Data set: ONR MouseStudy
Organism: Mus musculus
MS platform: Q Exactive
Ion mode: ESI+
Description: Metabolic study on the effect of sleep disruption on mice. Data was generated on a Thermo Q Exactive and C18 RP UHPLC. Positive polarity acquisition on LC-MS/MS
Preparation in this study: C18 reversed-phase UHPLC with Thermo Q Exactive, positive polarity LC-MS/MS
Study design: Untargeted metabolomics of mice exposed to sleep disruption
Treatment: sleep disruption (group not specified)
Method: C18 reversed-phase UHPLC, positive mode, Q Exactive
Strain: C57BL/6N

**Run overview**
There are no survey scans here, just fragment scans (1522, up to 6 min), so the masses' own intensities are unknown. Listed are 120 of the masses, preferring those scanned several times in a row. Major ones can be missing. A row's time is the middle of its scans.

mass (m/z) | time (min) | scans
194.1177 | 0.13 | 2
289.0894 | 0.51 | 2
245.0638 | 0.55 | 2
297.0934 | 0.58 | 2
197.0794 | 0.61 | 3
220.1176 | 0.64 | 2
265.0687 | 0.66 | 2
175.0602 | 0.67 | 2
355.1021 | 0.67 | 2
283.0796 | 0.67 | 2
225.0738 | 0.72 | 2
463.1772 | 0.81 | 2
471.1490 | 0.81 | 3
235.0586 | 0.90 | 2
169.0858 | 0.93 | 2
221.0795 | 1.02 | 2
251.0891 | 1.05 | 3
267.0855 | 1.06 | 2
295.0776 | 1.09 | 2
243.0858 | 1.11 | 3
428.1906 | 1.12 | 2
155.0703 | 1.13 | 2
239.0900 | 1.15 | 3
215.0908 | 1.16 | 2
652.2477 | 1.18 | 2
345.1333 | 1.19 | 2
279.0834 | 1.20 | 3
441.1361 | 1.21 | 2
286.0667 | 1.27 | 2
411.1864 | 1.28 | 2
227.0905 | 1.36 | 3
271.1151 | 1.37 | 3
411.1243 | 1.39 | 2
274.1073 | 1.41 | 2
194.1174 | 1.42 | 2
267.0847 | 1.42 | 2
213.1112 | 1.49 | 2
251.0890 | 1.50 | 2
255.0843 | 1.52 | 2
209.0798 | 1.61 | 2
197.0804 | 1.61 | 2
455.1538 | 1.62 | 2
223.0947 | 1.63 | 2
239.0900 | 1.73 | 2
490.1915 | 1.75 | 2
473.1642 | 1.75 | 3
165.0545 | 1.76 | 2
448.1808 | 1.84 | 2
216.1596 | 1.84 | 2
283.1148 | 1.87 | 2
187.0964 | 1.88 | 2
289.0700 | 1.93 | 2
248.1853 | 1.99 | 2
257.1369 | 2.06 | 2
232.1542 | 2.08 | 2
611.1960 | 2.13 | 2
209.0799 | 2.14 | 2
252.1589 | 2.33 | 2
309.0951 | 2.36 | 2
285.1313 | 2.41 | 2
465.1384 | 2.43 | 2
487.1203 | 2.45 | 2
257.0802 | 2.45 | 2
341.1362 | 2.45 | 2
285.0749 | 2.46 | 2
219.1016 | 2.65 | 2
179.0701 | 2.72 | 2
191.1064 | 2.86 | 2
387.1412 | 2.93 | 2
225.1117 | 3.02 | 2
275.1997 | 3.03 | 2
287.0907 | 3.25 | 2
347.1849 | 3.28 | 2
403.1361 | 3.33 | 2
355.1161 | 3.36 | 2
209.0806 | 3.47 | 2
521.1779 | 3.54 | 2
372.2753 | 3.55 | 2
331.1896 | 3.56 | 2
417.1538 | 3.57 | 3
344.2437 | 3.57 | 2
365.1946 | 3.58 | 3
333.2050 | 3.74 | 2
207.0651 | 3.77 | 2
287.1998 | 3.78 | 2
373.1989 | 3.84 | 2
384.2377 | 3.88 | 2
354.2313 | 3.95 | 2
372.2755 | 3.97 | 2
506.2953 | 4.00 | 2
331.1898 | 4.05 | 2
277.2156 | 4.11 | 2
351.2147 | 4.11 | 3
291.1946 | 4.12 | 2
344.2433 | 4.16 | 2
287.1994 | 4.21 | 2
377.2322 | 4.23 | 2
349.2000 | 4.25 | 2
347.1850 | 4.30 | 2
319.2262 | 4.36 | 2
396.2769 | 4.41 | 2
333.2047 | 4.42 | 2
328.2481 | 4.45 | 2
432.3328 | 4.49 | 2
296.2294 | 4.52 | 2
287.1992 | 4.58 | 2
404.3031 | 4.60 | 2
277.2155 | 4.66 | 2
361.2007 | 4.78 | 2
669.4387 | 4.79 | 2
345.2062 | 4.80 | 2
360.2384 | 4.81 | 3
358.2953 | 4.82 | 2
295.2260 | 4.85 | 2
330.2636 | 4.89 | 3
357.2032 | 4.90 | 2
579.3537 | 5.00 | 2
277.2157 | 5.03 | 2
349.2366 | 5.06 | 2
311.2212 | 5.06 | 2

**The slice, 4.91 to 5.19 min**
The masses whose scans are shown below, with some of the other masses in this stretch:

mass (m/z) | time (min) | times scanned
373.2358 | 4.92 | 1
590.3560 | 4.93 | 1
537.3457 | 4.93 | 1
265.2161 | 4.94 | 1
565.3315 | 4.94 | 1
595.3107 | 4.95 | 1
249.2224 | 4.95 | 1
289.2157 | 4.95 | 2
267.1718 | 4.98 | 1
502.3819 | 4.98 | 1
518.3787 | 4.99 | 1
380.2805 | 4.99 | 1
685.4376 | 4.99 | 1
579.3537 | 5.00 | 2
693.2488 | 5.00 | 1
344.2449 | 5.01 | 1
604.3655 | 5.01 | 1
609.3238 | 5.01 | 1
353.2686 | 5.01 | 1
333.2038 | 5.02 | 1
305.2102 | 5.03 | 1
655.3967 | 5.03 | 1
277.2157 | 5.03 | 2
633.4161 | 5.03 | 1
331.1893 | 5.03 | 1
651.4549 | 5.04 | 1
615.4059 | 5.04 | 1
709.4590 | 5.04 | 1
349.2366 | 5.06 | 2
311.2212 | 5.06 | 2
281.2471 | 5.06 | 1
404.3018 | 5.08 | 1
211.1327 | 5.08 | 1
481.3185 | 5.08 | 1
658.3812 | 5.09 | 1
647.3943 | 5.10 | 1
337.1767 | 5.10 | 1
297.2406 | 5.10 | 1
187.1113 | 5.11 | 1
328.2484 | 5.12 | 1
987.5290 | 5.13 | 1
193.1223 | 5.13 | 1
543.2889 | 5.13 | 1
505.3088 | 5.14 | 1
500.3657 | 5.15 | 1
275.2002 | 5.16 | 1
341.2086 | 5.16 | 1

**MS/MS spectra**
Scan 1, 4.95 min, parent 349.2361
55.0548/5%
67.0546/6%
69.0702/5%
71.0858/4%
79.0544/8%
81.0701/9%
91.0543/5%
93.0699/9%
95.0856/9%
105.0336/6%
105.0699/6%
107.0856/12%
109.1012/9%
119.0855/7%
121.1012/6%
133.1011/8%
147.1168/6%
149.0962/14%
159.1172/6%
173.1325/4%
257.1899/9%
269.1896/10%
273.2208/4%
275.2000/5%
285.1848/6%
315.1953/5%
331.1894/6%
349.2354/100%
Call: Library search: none. Tentative formulas, best first: C21H33O4+, score 0.80. If right, neutral C21H32O4, [M+H]+. Assuming C21H33O4+: fragment formulas: 269.1896 C19H25O+, 149.0962 C10H13O+, 107.0856 C8H11+.

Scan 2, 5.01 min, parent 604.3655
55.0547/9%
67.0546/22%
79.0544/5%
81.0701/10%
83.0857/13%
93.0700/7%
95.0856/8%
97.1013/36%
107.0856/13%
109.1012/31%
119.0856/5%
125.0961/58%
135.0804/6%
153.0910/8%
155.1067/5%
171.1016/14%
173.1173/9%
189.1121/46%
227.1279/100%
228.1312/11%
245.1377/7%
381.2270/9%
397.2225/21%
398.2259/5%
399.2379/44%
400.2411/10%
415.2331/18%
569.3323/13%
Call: Fragment formulas: 399.2379 C21H35O7+, 227.1279 C12H19O4+, 189.1121 C9H17O4+, 125.0961 C8H13O+. Best ion formula, uncertain: C30H54NO11+.

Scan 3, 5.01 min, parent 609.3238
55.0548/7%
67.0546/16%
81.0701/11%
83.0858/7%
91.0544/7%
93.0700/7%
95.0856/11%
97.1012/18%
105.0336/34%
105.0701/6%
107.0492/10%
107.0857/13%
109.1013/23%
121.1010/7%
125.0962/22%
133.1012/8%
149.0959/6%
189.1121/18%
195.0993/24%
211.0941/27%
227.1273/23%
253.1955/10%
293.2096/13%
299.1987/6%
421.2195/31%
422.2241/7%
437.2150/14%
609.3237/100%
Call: Best ion formula, uncertain: C30H50NaO11+.

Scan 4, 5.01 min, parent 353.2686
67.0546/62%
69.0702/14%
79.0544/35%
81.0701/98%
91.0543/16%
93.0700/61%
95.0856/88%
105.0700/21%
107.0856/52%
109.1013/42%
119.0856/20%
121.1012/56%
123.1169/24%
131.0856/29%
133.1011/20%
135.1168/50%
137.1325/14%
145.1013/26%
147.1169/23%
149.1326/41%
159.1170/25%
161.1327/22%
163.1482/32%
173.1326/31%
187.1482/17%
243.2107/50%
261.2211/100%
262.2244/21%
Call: Fragment formulas: 261.2211 C18H29O+, 95.0856 C7H11+, 81.0701 C6H9+. Tentatively the lipid MG 18:3 (C21H36O4, [M+H]+). Estimated probability 0.57.

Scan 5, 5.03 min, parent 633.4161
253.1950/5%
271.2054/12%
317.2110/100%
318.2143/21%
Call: Best ion formula, uncertain: C40H57O6+. Estimated probability 0.57.

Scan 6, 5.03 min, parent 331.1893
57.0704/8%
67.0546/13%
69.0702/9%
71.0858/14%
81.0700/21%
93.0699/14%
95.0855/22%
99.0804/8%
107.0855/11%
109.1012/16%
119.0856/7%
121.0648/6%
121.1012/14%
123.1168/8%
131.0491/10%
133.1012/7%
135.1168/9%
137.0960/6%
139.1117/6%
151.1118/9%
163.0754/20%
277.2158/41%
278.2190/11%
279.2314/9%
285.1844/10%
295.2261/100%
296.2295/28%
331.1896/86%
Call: Fragments: 95.0855 C7H11+, 81.0700 C6H9+. C18H28NaO4+; most likely C18H28O4 as [M+Na]+. No structure assigned.

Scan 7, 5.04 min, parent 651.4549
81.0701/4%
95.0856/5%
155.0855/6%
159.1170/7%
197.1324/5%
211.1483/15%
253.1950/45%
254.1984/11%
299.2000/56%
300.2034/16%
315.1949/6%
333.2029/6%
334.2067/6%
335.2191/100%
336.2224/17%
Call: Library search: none. No confident formula. By mass alone: 159.1170 C12H15+, 155.0855 C12H11+.

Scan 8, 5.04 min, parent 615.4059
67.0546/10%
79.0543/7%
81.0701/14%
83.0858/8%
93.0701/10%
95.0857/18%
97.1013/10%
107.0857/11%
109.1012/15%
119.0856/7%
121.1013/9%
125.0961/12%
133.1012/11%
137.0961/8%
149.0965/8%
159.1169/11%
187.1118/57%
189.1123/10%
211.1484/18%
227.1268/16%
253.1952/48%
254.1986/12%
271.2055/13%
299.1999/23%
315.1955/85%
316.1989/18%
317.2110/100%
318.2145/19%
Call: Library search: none. No confident formula. By mass alone: 133.1012 C10H13+, 109.1012 C8H13+, 107.0857 C8H11+, 95.0857 C7H11+, 81.0701 C6H9+.

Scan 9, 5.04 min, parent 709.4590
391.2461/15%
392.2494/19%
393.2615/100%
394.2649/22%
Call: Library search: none. Tentative formulas, best first: C43H66O6P+, score 0.11.

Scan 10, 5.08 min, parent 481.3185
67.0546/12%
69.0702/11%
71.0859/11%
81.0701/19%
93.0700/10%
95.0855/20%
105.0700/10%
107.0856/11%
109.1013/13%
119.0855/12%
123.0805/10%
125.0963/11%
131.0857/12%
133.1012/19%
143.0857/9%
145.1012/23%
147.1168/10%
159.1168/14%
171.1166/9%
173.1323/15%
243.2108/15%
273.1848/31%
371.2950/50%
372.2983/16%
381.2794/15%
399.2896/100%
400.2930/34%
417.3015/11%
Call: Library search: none. No confident formula. Precursor loses CH2O2 + H2O to 417.3015. By mass alone: 173.1323 C13H17+, 145.1012 C11H13+, 133.1012 C10H13+, 95.0855 C7H11+, 81.0701 C6H9+.

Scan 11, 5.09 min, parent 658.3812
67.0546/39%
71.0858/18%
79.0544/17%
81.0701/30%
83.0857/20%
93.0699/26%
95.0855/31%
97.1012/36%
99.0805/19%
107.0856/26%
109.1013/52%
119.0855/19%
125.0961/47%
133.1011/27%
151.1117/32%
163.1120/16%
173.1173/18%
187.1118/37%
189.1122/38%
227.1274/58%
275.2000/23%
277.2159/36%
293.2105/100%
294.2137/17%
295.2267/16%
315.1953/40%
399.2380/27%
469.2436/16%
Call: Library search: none. Tentative formulas, best first: C33H56NO12+, score 0.15. By mass alone: 109.1013 C8H13+, 97.1012 C7H13+, 95.0855 C7H11+, 81.0701 C6H9+, 67.0546 C5H7+.

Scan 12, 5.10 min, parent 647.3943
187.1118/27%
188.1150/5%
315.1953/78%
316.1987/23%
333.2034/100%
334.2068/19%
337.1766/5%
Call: Best ion formula, uncertain: C40H55O7+. Another ion of the same compound would help confirm this.

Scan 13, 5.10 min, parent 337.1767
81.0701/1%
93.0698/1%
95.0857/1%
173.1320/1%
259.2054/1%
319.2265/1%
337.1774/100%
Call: Peaks explained: 95.0857 C7H11+, 81.0701 C6H9+. [M+Na]+ of C20H26O3; a weak lead is 4-Oxoretinoic acid, CC(C=CC1=C(C)C(=O)CCC1(C)C)=CC=CC(C)=CC(=O)O or something close to it. Estimated probability 0.55.
Chance of each structure for C20H26O3 [M+Na]+: 4-Oxoretinoic acid, CC(C=CC1=C(C)C(=O)CCC1(C)C)=CC=CC(C)=CC(=O)O: 34%; CC(C)C1=C2C3CC=C(C=O)CC(=O)C3(C)CCC2(C=O)CC1: 5%; Momilactone A, C=CC1(C)CCC2C(=CC3OC(=O)C4(C)C(=O)CCC2(C)C34)C1: 4%; DACP analog of retinoic acid, CC(=O)C1=C(C=CC(C)=CC=CC(C)=CC(=O)O)C(C)(C)CC1: 3%; other: 54%

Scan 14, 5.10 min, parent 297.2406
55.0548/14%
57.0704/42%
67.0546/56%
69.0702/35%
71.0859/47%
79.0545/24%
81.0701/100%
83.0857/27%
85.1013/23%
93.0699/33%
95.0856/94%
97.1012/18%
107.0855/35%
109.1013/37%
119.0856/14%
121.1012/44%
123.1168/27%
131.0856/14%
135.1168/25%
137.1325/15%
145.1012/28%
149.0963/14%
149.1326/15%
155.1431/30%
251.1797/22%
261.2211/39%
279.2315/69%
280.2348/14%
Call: Composition C18H33O3+; not identified further. A better scan would help confirm this. Estimated probability 0.91.

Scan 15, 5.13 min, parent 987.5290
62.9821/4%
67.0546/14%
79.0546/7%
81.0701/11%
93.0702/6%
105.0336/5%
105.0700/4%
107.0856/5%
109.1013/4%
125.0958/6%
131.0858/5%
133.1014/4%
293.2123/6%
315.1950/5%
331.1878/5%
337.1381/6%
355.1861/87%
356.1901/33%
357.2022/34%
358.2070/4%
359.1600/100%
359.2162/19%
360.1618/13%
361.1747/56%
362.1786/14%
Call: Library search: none. No confident formula. By mass alone: 93.0702 C7H9+, 81.0701 C6H9+, 79.0546 C6H7+, 67.0546 C5H7+.

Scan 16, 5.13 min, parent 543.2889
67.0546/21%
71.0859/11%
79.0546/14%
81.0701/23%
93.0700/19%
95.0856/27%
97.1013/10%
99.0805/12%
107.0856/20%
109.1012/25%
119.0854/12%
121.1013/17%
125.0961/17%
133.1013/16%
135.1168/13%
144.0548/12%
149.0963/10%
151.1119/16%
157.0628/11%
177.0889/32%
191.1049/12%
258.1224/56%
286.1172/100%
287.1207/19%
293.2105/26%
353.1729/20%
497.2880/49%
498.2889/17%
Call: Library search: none. No confident formula. By mass alone: 109.1012 C8H13+, 107.0856 C8H11+, 95.0856 C7H11+, 81.0701 C6H9+, 67.0546 C5H7+.

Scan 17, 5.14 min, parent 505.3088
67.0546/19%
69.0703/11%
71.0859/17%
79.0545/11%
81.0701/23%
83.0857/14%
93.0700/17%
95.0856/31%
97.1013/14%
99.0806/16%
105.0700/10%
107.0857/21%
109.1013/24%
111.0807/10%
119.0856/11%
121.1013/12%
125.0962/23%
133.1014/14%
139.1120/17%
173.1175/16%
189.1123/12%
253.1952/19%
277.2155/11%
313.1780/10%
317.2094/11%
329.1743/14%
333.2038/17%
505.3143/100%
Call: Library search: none. Tentative formulas, best first: C28H45N2O4S+, score 0.33. By mass alone: 109.1013 C8H13+, 107.0857 C8H11+, 95.0856 C7H11+, 81.0701 C6H9+, 67.0546 C5H7+.

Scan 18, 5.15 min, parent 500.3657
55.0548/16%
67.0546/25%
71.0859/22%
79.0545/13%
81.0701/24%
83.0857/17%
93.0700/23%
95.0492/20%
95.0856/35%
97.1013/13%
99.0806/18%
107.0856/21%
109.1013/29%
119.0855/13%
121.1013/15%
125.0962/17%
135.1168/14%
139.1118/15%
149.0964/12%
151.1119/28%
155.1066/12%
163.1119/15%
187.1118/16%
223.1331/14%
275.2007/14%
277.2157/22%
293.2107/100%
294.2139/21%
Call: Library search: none. No confident formula. By mass alone: 151.1119 C10H15O+, 109.1013 C8H13+, 95.0856 C7H11+, 81.0701 C6H9+, 67.0546 C5H7+.

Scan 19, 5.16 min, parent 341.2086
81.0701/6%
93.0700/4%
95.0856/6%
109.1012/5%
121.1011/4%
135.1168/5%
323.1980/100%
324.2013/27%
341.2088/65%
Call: C20H30NaO3+; most likely C20H30O3 as [M+Na]+. No structure assigned. A better scan would help confirm this. Estimated probability 0.81.
Chance of each structure for C20H30O3 [M+Na]+: 12-Hydroxyabietic acid, CC(C)C1=CC2=CCC3C(C)(C(=O)O)CCCC3(C)C2CC1O: 5%; (Ent-7alpha)-7-Hydroxy-8(14),15-pimaradien-19-oic acid, C=CC1(C)C=C2C(O)CC3C(C)(C(=O)O)CCCC3(C)C2CC1: 5%; other: 90%

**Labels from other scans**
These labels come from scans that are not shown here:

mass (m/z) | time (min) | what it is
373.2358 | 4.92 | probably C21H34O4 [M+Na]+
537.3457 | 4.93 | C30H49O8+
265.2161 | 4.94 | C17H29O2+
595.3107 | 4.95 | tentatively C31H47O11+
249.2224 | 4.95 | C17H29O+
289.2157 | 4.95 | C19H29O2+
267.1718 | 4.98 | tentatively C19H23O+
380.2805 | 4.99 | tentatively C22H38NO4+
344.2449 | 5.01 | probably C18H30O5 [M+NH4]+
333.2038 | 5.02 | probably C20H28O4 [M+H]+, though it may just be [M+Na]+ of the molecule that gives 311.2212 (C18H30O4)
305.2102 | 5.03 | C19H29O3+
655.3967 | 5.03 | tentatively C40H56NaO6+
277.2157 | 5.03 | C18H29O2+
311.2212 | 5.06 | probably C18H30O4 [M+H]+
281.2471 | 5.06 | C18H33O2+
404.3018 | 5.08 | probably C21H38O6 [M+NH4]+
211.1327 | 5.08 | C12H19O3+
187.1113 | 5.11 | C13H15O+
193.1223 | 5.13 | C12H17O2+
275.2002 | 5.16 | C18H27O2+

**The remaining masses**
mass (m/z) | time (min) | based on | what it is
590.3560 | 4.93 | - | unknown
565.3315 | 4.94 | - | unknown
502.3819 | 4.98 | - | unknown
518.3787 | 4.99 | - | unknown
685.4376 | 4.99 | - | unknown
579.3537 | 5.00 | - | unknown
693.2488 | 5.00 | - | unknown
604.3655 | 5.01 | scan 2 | tentatively C30H54NO11+
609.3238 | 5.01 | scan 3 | tentatively C30H50NaO11+
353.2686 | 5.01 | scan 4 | tentatively MG 18:3, C21H36O4 [M+H]+
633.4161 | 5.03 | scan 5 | tentatively C40H57O6+
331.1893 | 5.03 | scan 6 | probably C18H28O4 [M+Na]+
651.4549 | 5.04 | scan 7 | unknown
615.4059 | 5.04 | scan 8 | unknown
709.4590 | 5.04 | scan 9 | unknown
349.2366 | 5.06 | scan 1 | unknown
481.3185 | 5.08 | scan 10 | unknown
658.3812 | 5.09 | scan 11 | unknown
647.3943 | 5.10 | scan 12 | tentatively C40H55O7+
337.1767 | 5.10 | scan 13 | tentatively 4-Oxoretinoic acid or an isomer, C20H26O3 [M+Na]+
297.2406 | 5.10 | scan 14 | probably C18H33O3+
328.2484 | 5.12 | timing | probably [M+NH4]+ of the molecule that gives 311.2212 (C18H30O4)
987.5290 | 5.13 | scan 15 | unknown
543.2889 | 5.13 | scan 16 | unknown
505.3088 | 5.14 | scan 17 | unknown
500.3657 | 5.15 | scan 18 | unknown
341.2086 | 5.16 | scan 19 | probably C20H30O3 [M+Na]+

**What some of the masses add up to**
- At 5.06 min, 2 masses probably come from one molecule, C18H30O4: 311.2212 [M+H]+ and 328.2484 [M+NH4]+.